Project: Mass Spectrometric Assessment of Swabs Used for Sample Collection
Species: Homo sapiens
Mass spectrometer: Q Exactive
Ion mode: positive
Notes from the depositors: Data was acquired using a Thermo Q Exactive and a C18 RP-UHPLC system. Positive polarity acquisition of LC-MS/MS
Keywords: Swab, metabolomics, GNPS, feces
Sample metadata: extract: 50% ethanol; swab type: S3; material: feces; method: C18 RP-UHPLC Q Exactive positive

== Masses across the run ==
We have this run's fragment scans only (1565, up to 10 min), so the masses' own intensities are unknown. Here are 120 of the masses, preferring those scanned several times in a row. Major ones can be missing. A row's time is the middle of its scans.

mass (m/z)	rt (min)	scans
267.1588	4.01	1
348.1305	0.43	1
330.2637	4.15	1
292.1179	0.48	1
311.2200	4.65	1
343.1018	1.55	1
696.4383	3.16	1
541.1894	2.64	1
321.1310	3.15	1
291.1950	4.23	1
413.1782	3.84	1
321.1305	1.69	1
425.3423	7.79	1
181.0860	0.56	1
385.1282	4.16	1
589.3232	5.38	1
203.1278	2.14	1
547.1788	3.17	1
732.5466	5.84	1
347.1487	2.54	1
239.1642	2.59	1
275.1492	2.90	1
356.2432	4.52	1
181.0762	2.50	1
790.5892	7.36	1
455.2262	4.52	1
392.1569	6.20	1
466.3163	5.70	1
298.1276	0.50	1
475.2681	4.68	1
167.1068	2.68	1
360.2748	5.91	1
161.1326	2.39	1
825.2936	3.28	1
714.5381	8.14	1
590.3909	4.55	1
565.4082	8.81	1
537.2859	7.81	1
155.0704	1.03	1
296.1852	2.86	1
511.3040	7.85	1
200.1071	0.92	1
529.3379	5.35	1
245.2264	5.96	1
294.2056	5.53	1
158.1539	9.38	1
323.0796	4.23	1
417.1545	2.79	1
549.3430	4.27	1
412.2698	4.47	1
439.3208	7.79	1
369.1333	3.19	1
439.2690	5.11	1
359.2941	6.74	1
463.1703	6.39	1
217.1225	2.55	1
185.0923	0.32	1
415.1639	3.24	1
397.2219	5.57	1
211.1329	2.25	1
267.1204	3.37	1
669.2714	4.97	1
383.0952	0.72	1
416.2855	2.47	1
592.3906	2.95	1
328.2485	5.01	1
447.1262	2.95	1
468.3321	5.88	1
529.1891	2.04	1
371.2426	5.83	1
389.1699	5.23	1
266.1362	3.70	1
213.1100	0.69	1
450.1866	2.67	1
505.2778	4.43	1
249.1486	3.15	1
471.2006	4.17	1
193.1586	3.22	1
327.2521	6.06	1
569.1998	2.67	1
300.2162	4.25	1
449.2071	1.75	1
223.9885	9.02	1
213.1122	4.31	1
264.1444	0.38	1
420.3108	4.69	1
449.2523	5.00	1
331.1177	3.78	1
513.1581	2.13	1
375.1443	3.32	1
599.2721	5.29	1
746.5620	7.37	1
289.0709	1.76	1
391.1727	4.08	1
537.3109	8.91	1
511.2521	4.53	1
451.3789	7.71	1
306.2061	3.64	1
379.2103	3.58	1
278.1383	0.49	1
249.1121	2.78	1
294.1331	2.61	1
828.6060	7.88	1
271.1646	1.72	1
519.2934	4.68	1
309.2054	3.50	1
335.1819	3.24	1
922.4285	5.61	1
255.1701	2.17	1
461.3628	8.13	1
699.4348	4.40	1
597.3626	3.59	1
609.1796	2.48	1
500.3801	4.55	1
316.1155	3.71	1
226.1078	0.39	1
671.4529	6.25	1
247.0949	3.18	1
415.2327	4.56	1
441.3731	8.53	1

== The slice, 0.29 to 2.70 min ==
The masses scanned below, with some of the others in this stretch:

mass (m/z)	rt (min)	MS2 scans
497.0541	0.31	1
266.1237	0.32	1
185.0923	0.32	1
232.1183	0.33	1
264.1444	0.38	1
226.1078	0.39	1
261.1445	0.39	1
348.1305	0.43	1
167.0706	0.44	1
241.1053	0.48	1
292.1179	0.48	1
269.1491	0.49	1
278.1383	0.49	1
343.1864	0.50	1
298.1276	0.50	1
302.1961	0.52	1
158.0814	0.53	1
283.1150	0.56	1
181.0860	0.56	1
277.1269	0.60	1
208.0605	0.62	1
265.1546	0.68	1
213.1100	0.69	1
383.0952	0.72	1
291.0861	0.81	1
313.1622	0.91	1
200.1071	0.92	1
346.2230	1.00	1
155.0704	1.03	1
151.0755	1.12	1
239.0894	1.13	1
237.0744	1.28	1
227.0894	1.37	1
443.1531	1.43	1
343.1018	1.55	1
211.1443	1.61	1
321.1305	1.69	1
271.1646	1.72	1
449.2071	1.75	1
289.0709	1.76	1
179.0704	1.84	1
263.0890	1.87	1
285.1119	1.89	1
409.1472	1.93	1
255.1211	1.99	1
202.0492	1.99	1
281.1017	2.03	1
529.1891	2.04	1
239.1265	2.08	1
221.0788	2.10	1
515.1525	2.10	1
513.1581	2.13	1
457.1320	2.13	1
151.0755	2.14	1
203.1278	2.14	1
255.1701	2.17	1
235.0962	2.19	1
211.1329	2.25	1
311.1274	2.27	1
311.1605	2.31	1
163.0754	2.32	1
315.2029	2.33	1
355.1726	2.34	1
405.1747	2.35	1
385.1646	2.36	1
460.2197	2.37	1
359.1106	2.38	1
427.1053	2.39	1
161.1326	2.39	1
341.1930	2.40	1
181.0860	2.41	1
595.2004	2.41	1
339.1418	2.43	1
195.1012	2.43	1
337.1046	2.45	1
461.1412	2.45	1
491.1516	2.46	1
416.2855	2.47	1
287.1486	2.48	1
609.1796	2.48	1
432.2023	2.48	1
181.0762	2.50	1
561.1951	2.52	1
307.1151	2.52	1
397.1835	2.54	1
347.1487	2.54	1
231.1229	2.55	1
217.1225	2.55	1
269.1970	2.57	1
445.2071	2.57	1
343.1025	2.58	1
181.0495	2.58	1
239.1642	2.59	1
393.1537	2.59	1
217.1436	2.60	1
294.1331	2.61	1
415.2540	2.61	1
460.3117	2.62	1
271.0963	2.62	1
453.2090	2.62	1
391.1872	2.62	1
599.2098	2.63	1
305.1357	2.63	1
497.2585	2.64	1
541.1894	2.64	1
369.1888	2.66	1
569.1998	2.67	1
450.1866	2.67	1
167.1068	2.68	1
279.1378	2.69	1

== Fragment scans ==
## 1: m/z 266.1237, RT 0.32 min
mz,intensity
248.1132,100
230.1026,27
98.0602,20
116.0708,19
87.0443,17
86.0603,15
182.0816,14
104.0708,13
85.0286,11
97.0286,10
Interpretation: [M+H]+ of C10H19NO7; a weak lead is 1-[(3-carboxypropyl)amino]-1-deoxy-fructofuranose, O=C(O)CCCNCC1(O)OC(CO)C(O)C1O or something close to it.
Peaks:
  248.1132 = C10H18NO6+ (H2O lost)
  230.1026 = C10H16NO5+ (2 H2O lost)
  182.0816 = C9H12NO3+
  116.0708 = C5H10NO2+
  104.0708 = C4H10NO2+
  98.0602 = C5H8NO+
  97.0286 = C5H5O2+
  87.0443 = C4H7O2+
  86.0603 = C4H8NO+
  85.0286 = C4H5O2+
Structure candidates for C10H19NO7 [M+H]+, most likely first:
  1-[(3-carboxypropyl)amino]-1-deoxy-fructofuranose, O=C(O)CCCNCC1(O)OC(CO)C(O)C1O: 0.37
  O=C(O)CCCNCC1(O)OCC(O)C(O)C1O: 0.03
  something else: 0.60

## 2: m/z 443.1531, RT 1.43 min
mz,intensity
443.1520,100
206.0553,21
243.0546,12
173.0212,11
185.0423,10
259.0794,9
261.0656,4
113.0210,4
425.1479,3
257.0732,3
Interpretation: Best ion formula, uncertain: C18H28NaO11+.
Peaks:
  443.1520 = C18H28NaO11+ (precursor)
  259.0794 = C9H16NaO7+
  206.0553 = C9H11NaO4+•
  185.0423 = C6H10NaO5+
  173.0212 = C8H6NaO3+
  113.0210 = C3H6NaO3+

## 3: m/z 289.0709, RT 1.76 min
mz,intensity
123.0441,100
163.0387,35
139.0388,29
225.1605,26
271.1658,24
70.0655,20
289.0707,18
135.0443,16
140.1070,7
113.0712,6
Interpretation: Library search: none. No formula scored well. Small ions: 123.0441 C7H7O2+, 113.0712 C5H9N2O+, 70.0655 C4H8N+. Commonly read as 70.0655 (proline immonium), though other structures fit.

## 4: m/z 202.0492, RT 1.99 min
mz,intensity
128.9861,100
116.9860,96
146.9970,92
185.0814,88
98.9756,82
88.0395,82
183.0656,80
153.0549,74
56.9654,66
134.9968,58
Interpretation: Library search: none. No formula scored well. Small ions: 153.0549 C8H9O3+, 88.0395 C3H6NO2+.

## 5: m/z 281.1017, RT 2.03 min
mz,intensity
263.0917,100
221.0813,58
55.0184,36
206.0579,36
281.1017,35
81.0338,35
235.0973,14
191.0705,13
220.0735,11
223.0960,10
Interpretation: Composition C14H17O6+; not identified further. This scan alone may not settle the call.
Peaks:
  281.1017 = C14H17O6+ (precursor)
  263.0917 = C14H15O5+ (H2O lost)
  235.0973 = C13H15O4+ (CH2O2 lost)
  223.0960 = C12H15O4+ (C2H2O2 lost)
  221.0813 = C12H13O4+ (C2H4O2 lost)
  220.0735 = C12H12O4+•
  206.0579 = C11H10O4+•
  191.0705 = C11H11O3+ (C3H6O3 lost)
  81.0338 = C5H5O+
  55.0184 = C3H3O+

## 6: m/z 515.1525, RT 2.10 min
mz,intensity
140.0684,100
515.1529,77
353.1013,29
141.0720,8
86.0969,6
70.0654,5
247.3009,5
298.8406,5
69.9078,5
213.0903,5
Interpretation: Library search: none. No formula scored well. Losses from the precursor: C6H10O5 to 353.1013. Small ions: 86.0969 C5H12N+, 70.0654 C4H8N+.

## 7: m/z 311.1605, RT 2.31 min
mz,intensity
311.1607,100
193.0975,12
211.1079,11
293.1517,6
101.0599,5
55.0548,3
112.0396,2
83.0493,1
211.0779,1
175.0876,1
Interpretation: Best ion formula, uncertain: C15H23N2O5+.
Peaks:
  311.1607 = C15H23N2O5+ (precursor)
  211.1079 = C10H15N2O3+
  193.0975 = C10H13N2O2+
  175.0876 = C10H11N2O+
  112.0396 = C5H6NO2+
  101.0599 = C5H9O2+
  83.0493 = C5H7O+
  55.0548 = C4H7+
Structure candidates for C15H22N2O5 [M+H]+, most likely first:
  5-[[3-(4-carboxybutoxy)-2-pyridinyl]amino]pentanoic acid, O=C(O)CCCCNc1ncccc1OCCCCC(=O)O: 0.31
  O=C(O)CCCCN(CCCCC(=O)O)c1ncccc1O (in silico): 0.03
  something else: 0.66

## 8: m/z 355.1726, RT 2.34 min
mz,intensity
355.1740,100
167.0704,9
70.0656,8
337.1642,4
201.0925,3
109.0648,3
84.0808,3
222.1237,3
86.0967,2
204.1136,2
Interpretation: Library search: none. No formula scored well. Small ions: 109.0648 C7H9O+, 86.0967 C5H12N+, 84.0808 C5H10N+, 70.0656 C4H8N+. Commonly read as 86.0967 (leucine or isoleucine immonium), 84.0808 (lysine or pipecolate immonium), 70.0656 (proline immonium), though other structures fit.

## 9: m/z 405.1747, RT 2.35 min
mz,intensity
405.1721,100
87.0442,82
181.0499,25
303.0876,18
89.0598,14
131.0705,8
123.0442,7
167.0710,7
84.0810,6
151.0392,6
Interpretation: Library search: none. No formula scored well. Small ions: 167.0710 C9H11O3+, 131.0705 C6H11O3+, 123.0442 C7H7O2+, 89.0598 C4H9O2+, 87.0442 C4H7O2+, 84.0810 C5H10N+. Commonly read as 89.0598 (polyethylene glycol unit), though other structures fit.

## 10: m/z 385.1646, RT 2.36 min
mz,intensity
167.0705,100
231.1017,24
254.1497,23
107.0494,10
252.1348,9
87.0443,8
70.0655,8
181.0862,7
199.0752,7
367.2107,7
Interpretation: Ion C22H25O6+, likely [M+H]+ of C22H24O6; structure open.
Peaks:
  231.1017 = C14H15O3+
  199.0752 = C13H11O2+
  181.0862 = C10H13O3+
  167.0705 = C9H11O3+
  107.0494 = C7H7O+
  87.0443 = C4H7O2+

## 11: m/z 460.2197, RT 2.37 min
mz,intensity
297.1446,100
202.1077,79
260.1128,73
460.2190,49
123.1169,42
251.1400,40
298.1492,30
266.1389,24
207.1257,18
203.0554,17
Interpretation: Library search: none. No formula scored well. Small ions: 123.1169 C9H15+.

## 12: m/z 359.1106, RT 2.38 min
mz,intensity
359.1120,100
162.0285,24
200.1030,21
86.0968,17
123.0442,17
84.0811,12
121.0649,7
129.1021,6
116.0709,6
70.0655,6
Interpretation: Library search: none. No formula scored well. Small ions: 123.0442 C7H7O2+, 121.0649 C8H9O+, 116.0709 C5H10NO2+, 86.0968 C5H12N+, 84.0811 C5H10N+, 70.0655 C4H8N+. Commonly read as 86.0968 (leucine or isoleucine immonium), 84.0811 (lysine or pipecolate immonium), 70.0655 (proline immonium), though other structures fit.

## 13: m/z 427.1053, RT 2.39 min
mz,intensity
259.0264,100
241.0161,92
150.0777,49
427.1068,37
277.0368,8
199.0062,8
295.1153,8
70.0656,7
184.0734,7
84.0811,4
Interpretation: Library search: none. No formula scored well. Small ions: 150.0777 C6H8N5+, 70.0656 C4H8N+.

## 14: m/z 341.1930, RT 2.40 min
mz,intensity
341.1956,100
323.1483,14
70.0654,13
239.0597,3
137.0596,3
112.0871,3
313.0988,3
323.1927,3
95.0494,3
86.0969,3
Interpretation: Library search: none. No formula scored well. Small ions: 112.0871 C5H10N3+, 95.0494 C6H7O+, 86.0969 C5H12N+, 70.0654 C4H8N+. Commonly read as 86.0969 (leucine or isoleucine immonium), 70.0654 (proline immonium), though other structures fit.

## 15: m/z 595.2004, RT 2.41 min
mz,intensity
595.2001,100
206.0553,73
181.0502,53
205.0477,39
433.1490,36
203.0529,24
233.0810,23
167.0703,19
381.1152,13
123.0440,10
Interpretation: Ion C26H36NaO14+, likely [M+Na]+ of C26H36O14; structure open. This scan alone may not settle the call.
Peaks:
  595.2001 = C26H36NaO14+ (precursor)
  381.1152 = C16H22NaO9+
  233.0810 = C13H13O4+
  206.0553 = C9H11NaO4+•
  205.0477 = C9H10NaO4+
  203.0529 = C6H12NaO6+
  181.0502 = C9H9O4+
  167.0703 = C9H11O3+
  123.0440 = C7H7O2+
Structure candidates for C26H36O14 [M+Na]+, most likely first:
  COc1cc(CO)cc(OC)c1OC(CO)C(O)c1cc(OC)c(OC2OC(CO)C(O)C(O)C2O)c(OC)c1 (in silico): 0.18
  something else: 0.82

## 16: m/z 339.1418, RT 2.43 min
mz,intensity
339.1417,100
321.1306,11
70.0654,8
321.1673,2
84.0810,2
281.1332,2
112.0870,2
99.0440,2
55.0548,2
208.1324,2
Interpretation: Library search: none. No formula scored well. Losses from the precursor: H2O to 321.1306. Small ions: 112.0870 C5H10N3+, 84.0810 C5H10N+, 70.0654 C4H8N+, 55.0548 C4H7+. Commonly read as 84.0810 (lysine or pipecolate immonium), 70.0654 (proline immonium), though other structures fit.

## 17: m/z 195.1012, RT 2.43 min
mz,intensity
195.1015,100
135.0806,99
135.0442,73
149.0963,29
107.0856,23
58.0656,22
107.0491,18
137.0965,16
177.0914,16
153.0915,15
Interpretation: Composition C11H15O3+; not identified further.
Peaks:
  195.1015 = C11H15O3+ (precursor)
  177.0914 = C11H13O2+ (H2O lost)
  153.0915 = C9H13O2+ (C2H2O lost)
  149.0963 = C10H13O+ (CH2O2 lost)
  137.0965 = C9H13O+ (C2H2O2 lost)
  135.0806 = C9H11O+ (C2H4O2 lost)
  135.0442 = C8H7O2+ (C3H8O lost)
  107.0856 = C8H11+ (C3H4O3 lost)
  107.0491 = C7H7O+ (C4H8O2 lost)

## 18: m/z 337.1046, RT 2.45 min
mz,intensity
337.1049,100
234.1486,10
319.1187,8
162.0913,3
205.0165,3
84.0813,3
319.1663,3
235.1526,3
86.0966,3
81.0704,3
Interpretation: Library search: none. No formula scored well. Small ions: 86.0966 C5H12N+, 84.0813 C5H10N+, 81.0704 C6H9+. Commonly read as 86.0966 (leucine or isoleucine immonium), 84.0813 (lysine or pipecolate immonium), though other structures fit.

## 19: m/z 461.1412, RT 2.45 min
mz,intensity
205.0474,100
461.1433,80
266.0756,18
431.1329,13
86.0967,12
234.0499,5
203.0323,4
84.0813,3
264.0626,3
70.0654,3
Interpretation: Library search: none. No formula scored well. Losses from the precursor: CH2O to 431.1329. Small ions: 86.0967 C5H12N+.

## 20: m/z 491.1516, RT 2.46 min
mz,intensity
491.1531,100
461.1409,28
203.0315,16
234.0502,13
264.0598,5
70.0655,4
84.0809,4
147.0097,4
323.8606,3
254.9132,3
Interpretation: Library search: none. No formula scored well. Losses from the precursor: CH2O to 461.1409. Small ions: 84.0809 C5H10N+, 70.0655 C4H8N+. Commonly read as 84.0809 (lysine or pipecolate immonium), 70.0655 (proline immonium), though other structures fit.

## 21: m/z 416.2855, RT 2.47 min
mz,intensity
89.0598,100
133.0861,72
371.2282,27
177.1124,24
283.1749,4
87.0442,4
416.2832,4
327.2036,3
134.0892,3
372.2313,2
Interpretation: Ion C18H42NO9+, likely [M+NH4]+ of C18H38O9; structure open.
Peaks:
  416.2832 = C18H42NO9+ (precursor)
  371.2282 = C16H35O9+ (C2H7N lost)
  283.1749 = C12H27O7+
  177.1124 = C8H17O4+
  133.0861 = C6H13O3+
  89.0598 = C4H9O2+
  87.0442 = C4H7O2+
Structure candidates for C18H38O9 [M+NH4]+, most likely first:
  3,6,9,12,15,18,21,24-octaoxahexacosan-1-ol, CCOCCOCCOCCOCCOCCOCCOCCOCCO: 0.41
  something else: 0.59

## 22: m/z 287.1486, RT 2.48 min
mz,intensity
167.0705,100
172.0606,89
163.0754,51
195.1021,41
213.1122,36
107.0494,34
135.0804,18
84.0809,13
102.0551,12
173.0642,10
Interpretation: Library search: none. No formula scored well. Small ions: 107.0494 C7H7O+, 102.0551 C4H8NO2+, 84.0809 C5H10N+.

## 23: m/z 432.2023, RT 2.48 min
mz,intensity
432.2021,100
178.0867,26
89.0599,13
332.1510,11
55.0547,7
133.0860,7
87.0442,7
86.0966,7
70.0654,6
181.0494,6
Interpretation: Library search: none. Candidate ion formulas, none certain: C23H30NO7+, score 0.75. Assuming C23H30NO7+: peaks explained: 332.1510 C18H22NO5+, 181.0494 C9H9O4+, 178.0867 C10H12NO2+, 133.0860 C6H13O3+, 89.0599 C4H9O2+, 87.0442 C4H7O2+, 86.0966 C5H12N+, 70.0654 C4H8N+, 55.0547 C4H7+.

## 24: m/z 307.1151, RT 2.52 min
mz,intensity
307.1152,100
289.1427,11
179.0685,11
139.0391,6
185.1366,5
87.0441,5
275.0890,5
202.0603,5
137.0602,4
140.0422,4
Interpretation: Ion C14H20NaO6+, likely [M+Na]+ of C14H20O6; structure open.
Peaks:
  307.1152 = C14H20NaO6+ (precursor)
  275.0890 = C13H16NaO5+ (CH4O lost)
  202.0603 = C10H11NaO3+•
  179.0685 = C8H12NaO3+
  139.0391 = C7H7O3+
  137.0602 = C8H9O2+
  87.0441 = C4H7O2+

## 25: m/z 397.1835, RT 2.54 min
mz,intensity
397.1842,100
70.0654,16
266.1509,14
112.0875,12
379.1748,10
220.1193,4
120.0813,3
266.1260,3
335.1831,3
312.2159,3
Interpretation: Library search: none. No formula scored well. Losses from the precursor: H2O to 379.1748. Small ions: 120.0813 C8H10N+, 70.0654 C4H8N+. Commonly read as 120.0813 (phenylalanine immonium), 70.0654 (proline immonium), though other structures fit.

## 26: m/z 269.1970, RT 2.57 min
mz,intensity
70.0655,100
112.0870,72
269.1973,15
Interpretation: Best ion formula, uncertain: C13H25N4O2+.
Peaks:
  269.1973 = C13H25N4O2+ (precursor)
  112.0870 = C5H10N3+
  70.0655 = C4H8N+

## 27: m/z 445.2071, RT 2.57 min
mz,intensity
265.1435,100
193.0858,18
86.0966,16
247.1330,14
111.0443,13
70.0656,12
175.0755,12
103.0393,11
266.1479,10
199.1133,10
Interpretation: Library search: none. No formula scored well. Losses from the precursor: C6H12O6 to 265.1435. Small ions: 111.0443 C6H7O2+, 103.0393 C4H7O3+, 86.0966 C5H12N+, 70.0656 C4H8N+. Commonly read as 86.0966 (leucine or isoleucine immonium), though other structures fit.

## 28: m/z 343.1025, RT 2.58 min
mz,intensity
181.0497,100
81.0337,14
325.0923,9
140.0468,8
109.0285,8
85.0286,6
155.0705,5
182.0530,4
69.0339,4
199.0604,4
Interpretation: [M+H-H2O]+ of C15H20O10; a weak lead is COc1cc(C(=O)OCC2OC(O)C(O)C(O)C2O)cc(OC)c1O or something close to it.
Peaks:
  325.0923 = C15H17O8+ (H2O lost)
  181.0497 = C9H9O4+
  155.0705 = C8H11O3+
  109.0285 = C6H5O2+
  85.0286 = C4H5O2+
  81.0337 = C5H5O+
Structure candidates for C15H20O10 [M+H-H2O]+, most likely first:
  COc1cc(C(=O)OCC2OC(O)C(O)C(O)C2O)cc(OC)c1O: 0.41
  Benzoic acid + 1O, 2MeO, O-Hex, COc1cc(C(=O)OC2OC(CO)C(O)C(O)C2O)cc(OC)c1O: 0.05
  something else: 0.54

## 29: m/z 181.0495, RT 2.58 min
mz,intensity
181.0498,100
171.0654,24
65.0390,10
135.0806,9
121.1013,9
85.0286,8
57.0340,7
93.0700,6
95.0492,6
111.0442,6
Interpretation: Composition C9H9O4+; not identified further. Possibly formed in the source.
Peaks:
  181.0498 = C9H9O4+ (precursor)
  111.0442 = C6H7O2+ (C3H2O2 lost)
  95.0492 = C6H7O+ (C3H2O3 lost)
  93.0700 = C7H9+ (C2O4 lost)
  85.0286 = C4H5O2+ (C5H4O2 lost)
  65.0390 = C5H5+
  57.0340 = C3H5O+

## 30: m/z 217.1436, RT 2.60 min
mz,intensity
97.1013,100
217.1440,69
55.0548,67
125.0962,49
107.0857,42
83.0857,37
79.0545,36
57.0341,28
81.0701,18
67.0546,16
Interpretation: A weak lead: MG 8:0;O, C11H22O5, [M+H-H2O]+.
Peaks:
  217.1440 = C11H21O4+ (precursor)
  125.0962 = C8H13O+ (C3H8O3 lost)
  107.0857 = C8H11+
  97.1013 = C7H13+
  83.0857 = C6H11+
  81.0701 = C6H9+
  79.0545 = C6H7+
  67.0546 = C5H7+
  57.0341 = C3H5O+
  55.0548 = C4H7+

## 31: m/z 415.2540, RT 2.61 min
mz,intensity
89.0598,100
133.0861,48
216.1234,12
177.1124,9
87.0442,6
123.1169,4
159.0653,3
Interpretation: C18H38O10, [M+H]+: Nonaethylene glycol or an isomer (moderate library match). OCCOCCOCCOCCOCCOCCOCCOCCOCCO.
Peaks:
  177.1124 = C8H17O4+
  133.0861 = C6H13O3+
  89.0598 = C4H9O2+
  87.0442 = C4H7O2+

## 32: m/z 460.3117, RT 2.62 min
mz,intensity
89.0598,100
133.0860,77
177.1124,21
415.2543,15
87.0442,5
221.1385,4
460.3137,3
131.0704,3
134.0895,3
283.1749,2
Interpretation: [M+NH4]+ of C20H42O10; best candidate, uncertain: PEG-10EO, CCOCCOCCOCCOCCOCCOCCOCCOCCOCCO. Class: Organooxygen compounds.
Peaks:
  460.3137 = C20H46NO10+ (precursor)
  415.2543 = C18H39O10+ (C2H7N lost)
  177.1124 = C8H17O4+
  133.0860 = C6H13O3+
  89.0598 = C4H9O2+
  87.0442 = C4H7O2+
Structure candidates for C20H42O10 [M+NH4]+, most likely first:
  PEG-10EO, CCOCCOCCOCCOCCOCCOCCOCCOCCOCCO: 0.55
  something else: 0.45

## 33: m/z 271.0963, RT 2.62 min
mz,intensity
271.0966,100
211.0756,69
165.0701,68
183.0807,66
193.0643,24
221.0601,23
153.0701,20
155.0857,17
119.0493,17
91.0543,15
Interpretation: [M+H]+ of C16H14O4; a weak lead is COc1cc(C=Cc2ccc(O)c(C=O)c2)ccc1O or something close to it. Class: Stilbenes.
Peaks:
  271.0966 = C16H15O4+ (precursor)
  221.0601 = C15H9O2+
  211.0756 = C14H11O2+ (C2H4O2 lost)
  193.0643 = C14H9O+ (C2H6O3 lost)
  183.0807 = C13H11O+ (C3H4O3 lost)
  165.0701 = C13H9+
  155.0857 = C12H11+
  153.0701 = C12H9+
  119.0493 = C8H7O+
  91.0543 = C7H7+
Structure candidates for C16H14O4 [M+H]+, most likely first:
  COc1cc(C=Cc2ccc(O)c(C=O)c2)ccc1O: 0.12
  COc1cc(C=Cc2ccc(O)cc2)cc(C=O)c1O (in silico): 0.05
  something else: 0.83

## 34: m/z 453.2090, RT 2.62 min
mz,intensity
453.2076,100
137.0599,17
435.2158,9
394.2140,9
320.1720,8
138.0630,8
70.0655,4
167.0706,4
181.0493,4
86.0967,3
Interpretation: Elutes with scan 31, and together they fit one molecule, C18H38O10, as [M+H]+ there and [M+K]+ here. Going by this scan only: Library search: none. No formula scored well. Small ions: 86.0967 C5H12N+, 70.0655 C4H8N+. Commonly read as 86.0967 (leucine or isoleucine immonium), 70.0655 (proline immonium), though other structures fit.

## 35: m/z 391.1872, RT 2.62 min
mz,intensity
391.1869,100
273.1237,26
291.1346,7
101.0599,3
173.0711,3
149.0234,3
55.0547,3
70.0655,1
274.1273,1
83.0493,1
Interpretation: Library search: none. No formula scored well. Small ions: 101.0599 C5H9O2+, 83.0493 C5H7O+, 70.0655 C4H8N+, 55.0547 C4H7+.

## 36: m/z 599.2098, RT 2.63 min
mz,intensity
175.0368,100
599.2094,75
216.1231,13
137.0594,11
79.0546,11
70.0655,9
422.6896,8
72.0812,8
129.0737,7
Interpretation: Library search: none. No formula scored well. Small ions: 79.0546 C6H7+, 72.0812 C4H10N+, 70.0655 C4H8N+.

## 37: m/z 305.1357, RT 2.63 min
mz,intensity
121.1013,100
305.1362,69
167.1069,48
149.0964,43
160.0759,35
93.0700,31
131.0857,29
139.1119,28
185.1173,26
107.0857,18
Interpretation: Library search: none. Candidate ion formulas, none certain: C12H21N2O7+, score 0.09. Small ions: 149.0964 C10H13O+, 139.1119 C9H15O+, 131.0857 C10H11+, 121.1013 C9H13+, 107.0857 C8H11+, 93.0700 C7H9+.

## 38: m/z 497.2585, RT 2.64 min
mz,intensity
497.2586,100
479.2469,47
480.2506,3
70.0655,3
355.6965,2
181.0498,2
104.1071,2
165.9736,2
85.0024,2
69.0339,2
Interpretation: Best ion formula, uncertain: C20H42NaO12+. This ion alone may not settle the call.
Peaks:
  497.2586 = C20H42NaO12+ (precursor)
  479.2469 = C20H40NaO11+ (H2O lost)
  181.0498 = C9H9O4+
  69.0339 = C4H5O+

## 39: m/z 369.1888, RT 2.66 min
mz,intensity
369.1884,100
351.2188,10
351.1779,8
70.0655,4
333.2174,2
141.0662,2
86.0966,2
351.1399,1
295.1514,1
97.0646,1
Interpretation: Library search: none. No formula scored well. Losses from the precursor: H2O to 351.1779. Small ions: 141.0662 C6H9N2O2+, 86.0966 C5H12N+, 70.0655 C4H8N+. Commonly read as 86.0966 (leucine or isoleucine immonium), 70.0655 (proline immonium), though other structures fit.

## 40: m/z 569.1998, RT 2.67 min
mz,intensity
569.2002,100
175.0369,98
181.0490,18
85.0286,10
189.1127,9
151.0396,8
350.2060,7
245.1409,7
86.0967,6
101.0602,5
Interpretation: Ion C28H34NaO11+, likely [M+Na]+ of C28H34O11; structure open. This scan alone may not settle the call.
Peaks:
  569.2002 = C28H34NaO11+ (precursor)
  189.1127 = C9H17O4+
  181.0490 = C9H9O4+
  175.0369 = C8H8NaO3+
  151.0396 = C8H7O3+
  101.0602 = C5H9O2+
  85.0286 = C4H5O2+

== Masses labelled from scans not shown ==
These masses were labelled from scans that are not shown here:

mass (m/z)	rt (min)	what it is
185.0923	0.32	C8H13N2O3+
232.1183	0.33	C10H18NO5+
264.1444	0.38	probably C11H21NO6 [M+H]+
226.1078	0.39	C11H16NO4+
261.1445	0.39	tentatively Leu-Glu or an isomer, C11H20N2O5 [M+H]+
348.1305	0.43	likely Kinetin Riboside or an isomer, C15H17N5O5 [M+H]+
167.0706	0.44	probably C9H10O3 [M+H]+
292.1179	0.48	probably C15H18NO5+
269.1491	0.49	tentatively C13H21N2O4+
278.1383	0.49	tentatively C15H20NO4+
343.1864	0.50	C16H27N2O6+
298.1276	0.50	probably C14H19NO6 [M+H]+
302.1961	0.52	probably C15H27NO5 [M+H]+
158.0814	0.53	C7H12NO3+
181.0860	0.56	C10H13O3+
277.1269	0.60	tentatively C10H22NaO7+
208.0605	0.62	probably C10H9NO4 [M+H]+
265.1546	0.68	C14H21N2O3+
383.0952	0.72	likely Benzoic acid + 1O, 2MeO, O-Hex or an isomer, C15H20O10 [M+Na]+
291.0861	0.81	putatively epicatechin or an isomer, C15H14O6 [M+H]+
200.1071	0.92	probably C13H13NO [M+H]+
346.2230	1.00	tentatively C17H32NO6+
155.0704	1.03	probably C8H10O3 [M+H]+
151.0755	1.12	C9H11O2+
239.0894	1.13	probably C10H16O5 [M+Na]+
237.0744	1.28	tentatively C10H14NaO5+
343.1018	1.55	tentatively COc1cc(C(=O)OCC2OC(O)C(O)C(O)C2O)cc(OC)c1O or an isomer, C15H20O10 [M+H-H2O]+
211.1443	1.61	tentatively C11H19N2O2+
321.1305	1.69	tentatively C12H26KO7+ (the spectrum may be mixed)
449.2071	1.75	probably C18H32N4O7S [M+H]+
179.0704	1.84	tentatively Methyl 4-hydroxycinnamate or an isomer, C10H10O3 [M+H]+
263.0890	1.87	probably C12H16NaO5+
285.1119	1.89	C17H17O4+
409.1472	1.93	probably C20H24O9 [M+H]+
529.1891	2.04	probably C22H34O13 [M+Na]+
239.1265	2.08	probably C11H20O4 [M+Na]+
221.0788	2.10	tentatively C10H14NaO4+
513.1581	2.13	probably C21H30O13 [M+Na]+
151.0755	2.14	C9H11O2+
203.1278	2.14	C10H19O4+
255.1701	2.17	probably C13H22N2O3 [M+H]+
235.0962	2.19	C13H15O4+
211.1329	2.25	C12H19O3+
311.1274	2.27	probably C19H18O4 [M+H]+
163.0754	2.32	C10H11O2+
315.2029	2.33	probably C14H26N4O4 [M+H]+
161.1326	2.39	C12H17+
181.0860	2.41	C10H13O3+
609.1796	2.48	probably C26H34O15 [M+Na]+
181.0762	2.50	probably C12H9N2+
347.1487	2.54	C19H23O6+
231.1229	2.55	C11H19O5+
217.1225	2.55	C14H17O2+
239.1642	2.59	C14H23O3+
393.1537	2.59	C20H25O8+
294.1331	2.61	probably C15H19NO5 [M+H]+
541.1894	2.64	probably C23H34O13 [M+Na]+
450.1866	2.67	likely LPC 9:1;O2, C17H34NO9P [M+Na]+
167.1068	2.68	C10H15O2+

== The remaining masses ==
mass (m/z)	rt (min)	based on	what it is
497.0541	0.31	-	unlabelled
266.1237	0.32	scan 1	tentatively 1-[(3-carboxypropyl)amino]-1-deoxy-fructofuranose or an isomer, C10H19NO7 [M+H]+
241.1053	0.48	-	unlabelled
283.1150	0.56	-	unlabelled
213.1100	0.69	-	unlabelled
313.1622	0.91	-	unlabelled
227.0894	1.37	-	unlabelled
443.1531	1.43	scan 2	tentatively C18H28NaO11+
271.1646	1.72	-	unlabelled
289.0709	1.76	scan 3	unlabelled
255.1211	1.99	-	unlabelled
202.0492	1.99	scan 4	unlabelled
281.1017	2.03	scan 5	probably C14H17O6+
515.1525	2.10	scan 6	unlabelled
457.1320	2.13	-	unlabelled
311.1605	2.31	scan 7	tentatively C15H23N2O5+
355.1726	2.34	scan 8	unlabelled
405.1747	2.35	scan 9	unlabelled
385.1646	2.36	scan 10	probably C22H24O6 [M+H]+
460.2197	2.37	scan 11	unlabelled
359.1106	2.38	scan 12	unlabelled
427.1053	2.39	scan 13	unlabelled
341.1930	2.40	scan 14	unlabelled
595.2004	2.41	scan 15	probably C26H36O14 [M+Na]+
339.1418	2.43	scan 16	unlabelled
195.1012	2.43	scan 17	C11H15O3+
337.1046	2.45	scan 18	unlabelled
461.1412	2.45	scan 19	unlabelled
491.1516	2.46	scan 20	unlabelled
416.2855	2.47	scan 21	probably C18H38O9 [M+NH4]+, in a PEG-type series, so probably a contaminant
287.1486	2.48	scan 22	unlabelled
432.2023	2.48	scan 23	unlabelled
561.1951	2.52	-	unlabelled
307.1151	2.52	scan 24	probably C14H20O6 [M+Na]+
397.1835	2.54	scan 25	unlabelled
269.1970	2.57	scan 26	tentatively C13H25N4O2+
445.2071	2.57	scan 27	unlabelled
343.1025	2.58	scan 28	tentatively COc1cc(C(=O)OCC2OC(O)C(O)C(O)C2O)cc(OC)c1O or an isomer, C15H20O10 [M+H-H2O]+
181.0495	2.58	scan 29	C9H9O4+
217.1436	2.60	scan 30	tentatively MG 8:0;O, C11H22O5 [M+H-H2O]+
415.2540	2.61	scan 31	tentatively Nonaethylene glycol or an isomer, C18H38O10 [M+H]+, usually a lab contaminant
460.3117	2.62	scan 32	tentatively PEG-10EO, C20H42O10 [M+NH4]+, usually a lab contaminant
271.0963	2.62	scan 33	tentatively COc1cc(C=Cc2ccc(O)c(C=O)c2)ccc1O or an isomer, C16H14O4 [M+H]+
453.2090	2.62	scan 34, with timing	probably [M+K]+ of the molecule that gives 415.2540 (tentatively Nonaethylene glycol or an isomer), usually a lab contaminant
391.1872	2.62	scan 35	unlabelled
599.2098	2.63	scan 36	unlabelled
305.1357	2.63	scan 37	unlabelled
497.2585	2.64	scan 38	tentatively C20H42NaO12+
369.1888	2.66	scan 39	unlabelled
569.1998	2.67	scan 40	probably C28H34O11 [M+Na]+
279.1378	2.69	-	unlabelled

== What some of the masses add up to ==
- At 2.61 min, 2 masses probably come from one molecule, tentatively Nonaethylene glycol or an isomer (C18H38O10), usually a lab contaminant: 415.2540 [M+H]+ and 453.2090 [M+K]+.